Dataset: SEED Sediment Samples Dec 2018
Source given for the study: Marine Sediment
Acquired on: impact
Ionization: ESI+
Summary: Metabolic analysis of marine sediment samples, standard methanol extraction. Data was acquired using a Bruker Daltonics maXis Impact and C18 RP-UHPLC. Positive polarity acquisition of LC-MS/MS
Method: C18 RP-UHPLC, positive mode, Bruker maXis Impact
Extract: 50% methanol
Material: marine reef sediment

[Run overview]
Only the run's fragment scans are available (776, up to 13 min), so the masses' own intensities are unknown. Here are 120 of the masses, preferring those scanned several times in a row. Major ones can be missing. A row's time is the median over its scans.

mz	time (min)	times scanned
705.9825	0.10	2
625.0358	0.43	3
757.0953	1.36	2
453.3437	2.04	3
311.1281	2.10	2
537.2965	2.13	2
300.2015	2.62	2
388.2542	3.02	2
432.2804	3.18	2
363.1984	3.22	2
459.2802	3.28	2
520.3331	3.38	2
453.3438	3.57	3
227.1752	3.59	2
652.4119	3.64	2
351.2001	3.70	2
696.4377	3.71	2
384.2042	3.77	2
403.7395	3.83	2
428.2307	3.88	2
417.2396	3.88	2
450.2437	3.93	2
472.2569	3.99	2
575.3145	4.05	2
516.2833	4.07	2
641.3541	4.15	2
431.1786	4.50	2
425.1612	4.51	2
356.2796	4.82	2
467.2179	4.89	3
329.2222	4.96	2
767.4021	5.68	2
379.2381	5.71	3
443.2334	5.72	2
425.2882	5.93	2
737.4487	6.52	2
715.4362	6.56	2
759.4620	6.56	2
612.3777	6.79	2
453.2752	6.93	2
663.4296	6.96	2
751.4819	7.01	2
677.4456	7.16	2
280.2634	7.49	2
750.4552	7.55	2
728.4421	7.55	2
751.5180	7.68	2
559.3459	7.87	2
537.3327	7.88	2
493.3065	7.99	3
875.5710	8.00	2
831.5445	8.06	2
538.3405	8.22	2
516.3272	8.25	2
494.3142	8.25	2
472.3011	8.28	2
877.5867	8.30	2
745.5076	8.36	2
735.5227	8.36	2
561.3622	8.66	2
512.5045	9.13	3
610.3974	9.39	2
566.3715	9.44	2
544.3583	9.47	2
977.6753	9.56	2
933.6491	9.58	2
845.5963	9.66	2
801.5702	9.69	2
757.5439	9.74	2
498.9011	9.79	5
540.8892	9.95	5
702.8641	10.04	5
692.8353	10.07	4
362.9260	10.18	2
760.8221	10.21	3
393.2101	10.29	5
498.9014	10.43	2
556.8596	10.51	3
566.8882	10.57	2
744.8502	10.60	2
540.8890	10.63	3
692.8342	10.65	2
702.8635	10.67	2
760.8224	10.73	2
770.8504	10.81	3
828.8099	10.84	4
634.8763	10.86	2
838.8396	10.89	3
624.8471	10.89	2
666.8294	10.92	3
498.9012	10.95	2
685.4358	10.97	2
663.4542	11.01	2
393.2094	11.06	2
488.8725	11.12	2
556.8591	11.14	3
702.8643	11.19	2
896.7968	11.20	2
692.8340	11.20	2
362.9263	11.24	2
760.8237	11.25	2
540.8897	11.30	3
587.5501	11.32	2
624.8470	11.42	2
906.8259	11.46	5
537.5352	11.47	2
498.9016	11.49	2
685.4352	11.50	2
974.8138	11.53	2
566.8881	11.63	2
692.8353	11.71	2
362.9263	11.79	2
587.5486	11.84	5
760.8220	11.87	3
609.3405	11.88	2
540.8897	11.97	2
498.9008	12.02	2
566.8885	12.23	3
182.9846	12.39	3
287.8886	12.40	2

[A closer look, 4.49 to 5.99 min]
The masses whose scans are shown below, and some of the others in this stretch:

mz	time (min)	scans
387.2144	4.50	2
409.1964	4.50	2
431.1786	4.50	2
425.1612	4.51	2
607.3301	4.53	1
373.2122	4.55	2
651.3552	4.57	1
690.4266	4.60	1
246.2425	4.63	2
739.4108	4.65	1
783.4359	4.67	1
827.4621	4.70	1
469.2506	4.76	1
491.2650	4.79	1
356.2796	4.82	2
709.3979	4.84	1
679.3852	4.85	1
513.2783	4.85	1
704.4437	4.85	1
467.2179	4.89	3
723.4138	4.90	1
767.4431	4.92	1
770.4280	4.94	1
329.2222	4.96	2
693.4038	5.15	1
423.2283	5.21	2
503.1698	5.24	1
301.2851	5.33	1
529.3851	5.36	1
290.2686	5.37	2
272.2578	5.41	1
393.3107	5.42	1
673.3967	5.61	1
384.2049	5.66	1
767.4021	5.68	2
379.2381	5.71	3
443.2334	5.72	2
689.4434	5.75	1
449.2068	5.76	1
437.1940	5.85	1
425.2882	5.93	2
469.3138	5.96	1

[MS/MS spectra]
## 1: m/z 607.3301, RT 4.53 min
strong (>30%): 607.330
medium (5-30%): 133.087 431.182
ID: Best ion formula, uncertain: C27H52NaO13+. This scan alone may not settle the call.

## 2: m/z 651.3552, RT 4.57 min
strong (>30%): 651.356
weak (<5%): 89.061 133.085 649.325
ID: Composition C29H56NaO14+; not identified further. Another ion of the same compound would help confirm this.

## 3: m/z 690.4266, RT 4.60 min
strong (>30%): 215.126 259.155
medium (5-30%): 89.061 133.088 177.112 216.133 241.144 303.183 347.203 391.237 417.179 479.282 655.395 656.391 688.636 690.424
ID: Best ion formula, uncertain: C31H64NO15+. Another ion of the same compound would help confirm this.

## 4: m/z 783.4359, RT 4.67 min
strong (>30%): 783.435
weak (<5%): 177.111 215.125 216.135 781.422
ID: Ion C35H68NaO17+, likely [M+Na]+ of C35H68O17; structure open. Another ion of the same compound would help confirm this.
Assigned peaks: 783.435 C35H68NaO17+ precursor | 215.125 C9H20NaO4+ | 177.111 C8H17O4+

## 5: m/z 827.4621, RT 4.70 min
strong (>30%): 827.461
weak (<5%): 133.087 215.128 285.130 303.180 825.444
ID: Ion C37H72NaO18+, likely [M+Na]+ of C37H72O18; structure open. Another ion of the same compound would help confirm this.
Assigned peaks: 827.461 C37H72NaO18+ precursor | 303.180 C15H27O6+ | 285.130 C12H22NaO6+ | 215.128 C11H19O4+

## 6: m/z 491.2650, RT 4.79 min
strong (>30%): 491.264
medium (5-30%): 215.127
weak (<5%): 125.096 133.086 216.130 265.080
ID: Fragments with one fitting formula: 133.086 C6H13O3+, 125.096 C8H13O+.

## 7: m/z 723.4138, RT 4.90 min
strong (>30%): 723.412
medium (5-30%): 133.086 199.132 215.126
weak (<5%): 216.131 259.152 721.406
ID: Best ion formula, uncertain: C35H63O15+. This scan alone may not settle the call.

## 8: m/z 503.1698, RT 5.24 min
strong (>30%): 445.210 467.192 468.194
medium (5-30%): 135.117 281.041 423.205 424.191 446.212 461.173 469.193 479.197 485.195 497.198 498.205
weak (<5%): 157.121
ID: Losses from the precursor: HCl to 467.192. Fragments with one fitting formula: 135.117 C10H15+.

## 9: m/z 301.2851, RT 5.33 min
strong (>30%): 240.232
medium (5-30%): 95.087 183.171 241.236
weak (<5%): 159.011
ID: [M+H]+ of C17H36N2O2; a weak lead is lauramidopropyl dimethylamine oxide, CCCCCCCCCCCC(=O)NCCC[N+](C)(C)[O-] or something close to it. This scan alone may not settle the call.
Assigned peaks: 240.232 C15H30NO+ loss of C2H7NO

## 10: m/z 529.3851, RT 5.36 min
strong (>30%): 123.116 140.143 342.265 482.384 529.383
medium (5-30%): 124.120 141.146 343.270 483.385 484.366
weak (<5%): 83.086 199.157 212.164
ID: Best ion formula, uncertain: C28H53N2O7+.
Assigned peaks: 529.383 C28H53N2O7+ precursor | 342.265 C19H36NO4+ | 212.164 C12H22NO2+ | 140.143 C9H18N+ | 123.116 C9H15+ | 83.086 C6H11+

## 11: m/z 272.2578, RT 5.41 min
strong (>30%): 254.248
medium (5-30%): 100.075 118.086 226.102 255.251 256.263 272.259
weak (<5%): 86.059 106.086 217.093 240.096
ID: Ion C16H34NO2+, likely [M+H]+ of C16H33NO2; structure open.
Assigned peaks: 272.259 C16H34NO2+ precursor | 254.248 C16H32NO+ loss of H2O | 118.086 C5H12NO2+ | 100.075 C5H10NO+
Candidates for C16H33NO2 [M+H]+, with the chance of each: CCCCCCCCCCCCN1CCOC(O)C1 (in silico) (11%) | not listed (89%)

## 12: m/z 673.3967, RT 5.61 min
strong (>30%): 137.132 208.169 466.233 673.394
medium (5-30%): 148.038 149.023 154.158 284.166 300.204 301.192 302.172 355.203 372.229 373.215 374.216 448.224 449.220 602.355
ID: Best ion formula, uncertain: C39H53N4O6+.
Assigned peaks: 673.394 C39H53N4O6+ precursor | 466.233 C26H32N3O5+ | 449.220 C27H31NO5+• | 373.215 C26H29O2+ | 372.229 C21H30N3O3+ | 355.203 C24H25N3+• | 208.169 C13H22NO+ | 154.158 C10H20N+ | 149.023 C8H5O3+ | 148.038 C6H4N4O+• | 137.132 C10H17+

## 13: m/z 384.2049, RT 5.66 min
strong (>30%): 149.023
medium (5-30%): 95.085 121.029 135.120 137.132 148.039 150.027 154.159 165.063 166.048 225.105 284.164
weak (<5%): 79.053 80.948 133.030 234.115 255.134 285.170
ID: Fragments with one fitting formula: 154.159 C10H20N+, 137.132 C10H17+, 95.085 C7H11+. Candidate ion formulas, none certain: C16H34NO7S+ 0.18.

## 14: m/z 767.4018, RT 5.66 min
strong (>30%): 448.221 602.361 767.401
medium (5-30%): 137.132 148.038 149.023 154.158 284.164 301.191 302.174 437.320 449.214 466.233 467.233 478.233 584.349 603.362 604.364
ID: Ion C44H55N4O8+, likely [M+H]+ of C44H54N4O8; structure open.
Assigned peaks: 767.401 C44H55N4O8+ precursor | 478.233 C27H32N3O5+ | 467.233 C30H31N2O3+ | 466.233 C26H32N3O5+ | 449.214 C22H31N3O7+• | 448.221 C26H30N3O4+ | 302.174 C18H24NO3+ | 301.191 C18H25N2O2+ | 284.164 C18H22NO2+ | 154.158 C10H20N+ | 149.023 C8H5O3+ | 148.038 C8H6NO2+ | 137.132 C10H17+

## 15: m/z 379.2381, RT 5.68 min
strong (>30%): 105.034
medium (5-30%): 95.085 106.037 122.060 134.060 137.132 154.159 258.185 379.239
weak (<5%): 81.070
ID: Tentatively N-[(5-benzamido-1,3,3-trimethylcyclohexyl)methyl]benzamide, CC1(C)CC(NC(=O)c2ccccc2)CC(C)(CNC(=O)c2ccccc2)C1 (C24H30N2O2, [M+H]+). Class: Benzene and substituted derivatives.
Assigned peaks: 379.239 C24H31N2O2+ precursor | 258.185 C17H24NO+ | 154.159 C10H20N+ | 137.132 C10H17+ | 134.060 C8H8NO+ | 122.060 C7H8NO+ | 105.034 C7H5O+ | 95.085 C7H11+
Candidates for C24H30N2O2 [M+H]+, with the chance of each: N-[(5-benzamido-1,3,3-trimethylcyclohexyl)methyl]benzamide, CC1(C)CC(NC(=O)c2ccccc2)CC(C)(CNC(=O)c2ccccc2)C1 (65%) | N-[4-(2-benzamidopropan-2-yl)-1-methylcyclohexyl]benzamide, CC1(NC(=O)c2ccccc2)CCC(C(C)(C)NC(=O)c2ccccc2)CC1 (4%) | not listed (31%)

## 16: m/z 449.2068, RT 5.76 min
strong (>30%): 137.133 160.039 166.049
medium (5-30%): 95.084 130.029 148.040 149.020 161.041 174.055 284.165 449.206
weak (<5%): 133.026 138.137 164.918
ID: Best ion formula, uncertain: C26H29N2O5+. This scan alone may not settle the call.
Assigned peaks: 449.206 C26H29N2O5+ precursor | 284.165 C18H22NO2+ | 174.055 C10H8NO2+ | 166.049 C8H8NO3+ | 160.039 C9H6NO2+ | 148.040 C8H6NO2+

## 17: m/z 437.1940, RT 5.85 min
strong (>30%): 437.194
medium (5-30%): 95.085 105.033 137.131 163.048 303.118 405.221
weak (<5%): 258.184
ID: Best ion formula, uncertain: C24H30NaO6+.
Assigned peaks: 437.194 C24H30NaO6+ precursor | 105.033 C7H5O+ | 95.085 C7H11+
Candidates for C24H30O6 [M+Na]+, with the chance of each: Dimethyldibenzylidene sorbitol, Cc1ccc(C2OC3COC(c4ccc(C)c(C)c4)OC3C(C(O)CO)O2)cc1C (12%) | COCC1OC(CC(=O)c2ccccc2)(c2ccccc2)C(OC)C(OC)C1OC (6%) | CCc1ccc(C2OC3COC(c4ccc(CC)cc4)OC3C(C(O)CO)O2)cc1 (3%) | not listed (79%)

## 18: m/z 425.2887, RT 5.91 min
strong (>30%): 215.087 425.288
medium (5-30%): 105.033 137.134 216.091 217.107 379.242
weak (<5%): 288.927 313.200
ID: Best ion formula, uncertain: C22H42NaO6+. This scan alone may not settle the call.

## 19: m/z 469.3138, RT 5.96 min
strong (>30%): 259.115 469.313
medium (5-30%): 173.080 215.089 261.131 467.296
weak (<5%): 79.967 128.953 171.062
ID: Candidate ion formulas, none certain: C24H46NaO7+ 0.41.

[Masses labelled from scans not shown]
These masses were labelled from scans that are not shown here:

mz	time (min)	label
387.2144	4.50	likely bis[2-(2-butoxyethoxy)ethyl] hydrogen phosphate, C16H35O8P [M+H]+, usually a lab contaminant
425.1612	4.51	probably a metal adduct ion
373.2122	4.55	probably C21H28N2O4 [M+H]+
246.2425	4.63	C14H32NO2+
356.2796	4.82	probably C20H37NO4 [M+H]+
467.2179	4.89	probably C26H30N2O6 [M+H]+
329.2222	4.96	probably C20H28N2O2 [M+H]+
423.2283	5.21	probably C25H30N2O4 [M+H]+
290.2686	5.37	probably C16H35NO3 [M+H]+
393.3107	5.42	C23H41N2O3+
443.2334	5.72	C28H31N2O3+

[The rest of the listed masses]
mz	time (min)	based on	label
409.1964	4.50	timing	probably [M+Na]+ of the molecule that gives 387.2144 (C16H35O8P), usually a lab contaminant
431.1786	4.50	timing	probably [M+2Na-H]+ of the molecule that gives 387.2144 (C16H35O8P), usually a lab contaminant
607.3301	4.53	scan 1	tentatively C27H52NaO13+
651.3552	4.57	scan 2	probably C29H56NaO14+
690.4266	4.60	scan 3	tentatively C31H64NO15+
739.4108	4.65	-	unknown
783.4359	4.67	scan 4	probably C35H68O17 [M+Na]+
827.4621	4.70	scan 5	probably C37H72O18 [M+Na]+
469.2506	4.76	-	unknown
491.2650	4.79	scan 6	unknown
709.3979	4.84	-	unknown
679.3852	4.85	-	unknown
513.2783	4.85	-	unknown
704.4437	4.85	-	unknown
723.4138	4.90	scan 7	tentatively C35H63O15+
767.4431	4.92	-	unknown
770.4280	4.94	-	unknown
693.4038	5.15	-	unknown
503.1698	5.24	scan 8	unknown
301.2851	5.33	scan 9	tentatively lauramidopropyl dimethylamine oxide or an isomer, C17H36N2O2 [M+H]+, usually a lab contaminant
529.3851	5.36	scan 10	tentatively C28H53N2O7+
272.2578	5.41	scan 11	probably C16H33NO2 [M+H]+
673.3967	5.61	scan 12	tentatively C39H53N4O6+
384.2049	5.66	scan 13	unknown
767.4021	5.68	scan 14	probably C44H54N4O8 [M+H]+
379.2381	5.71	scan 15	tentatively N-[(5-benzamido-1,3,3-trimethylcyclohexyl)methyl]benzamide, C24H30N2O2 [M+H]+, usually a lab contaminant
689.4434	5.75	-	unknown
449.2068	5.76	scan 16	tentatively C26H29N2O5+
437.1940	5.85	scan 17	tentatively C24H30NaO6+
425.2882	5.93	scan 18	tentatively C22H42NaO6+
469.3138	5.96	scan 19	unknown

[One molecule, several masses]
- At 4.50 min, 3 masses probably come from one molecule, likely bis[2-(2-butoxyethoxy)ethyl] hydrogen phosphate (C16H35O8P), usually a lab contaminant: 387.2144 [M+H]+, 409.1964 [M+Na]+ and 431.1786 [M+2Na-H]+.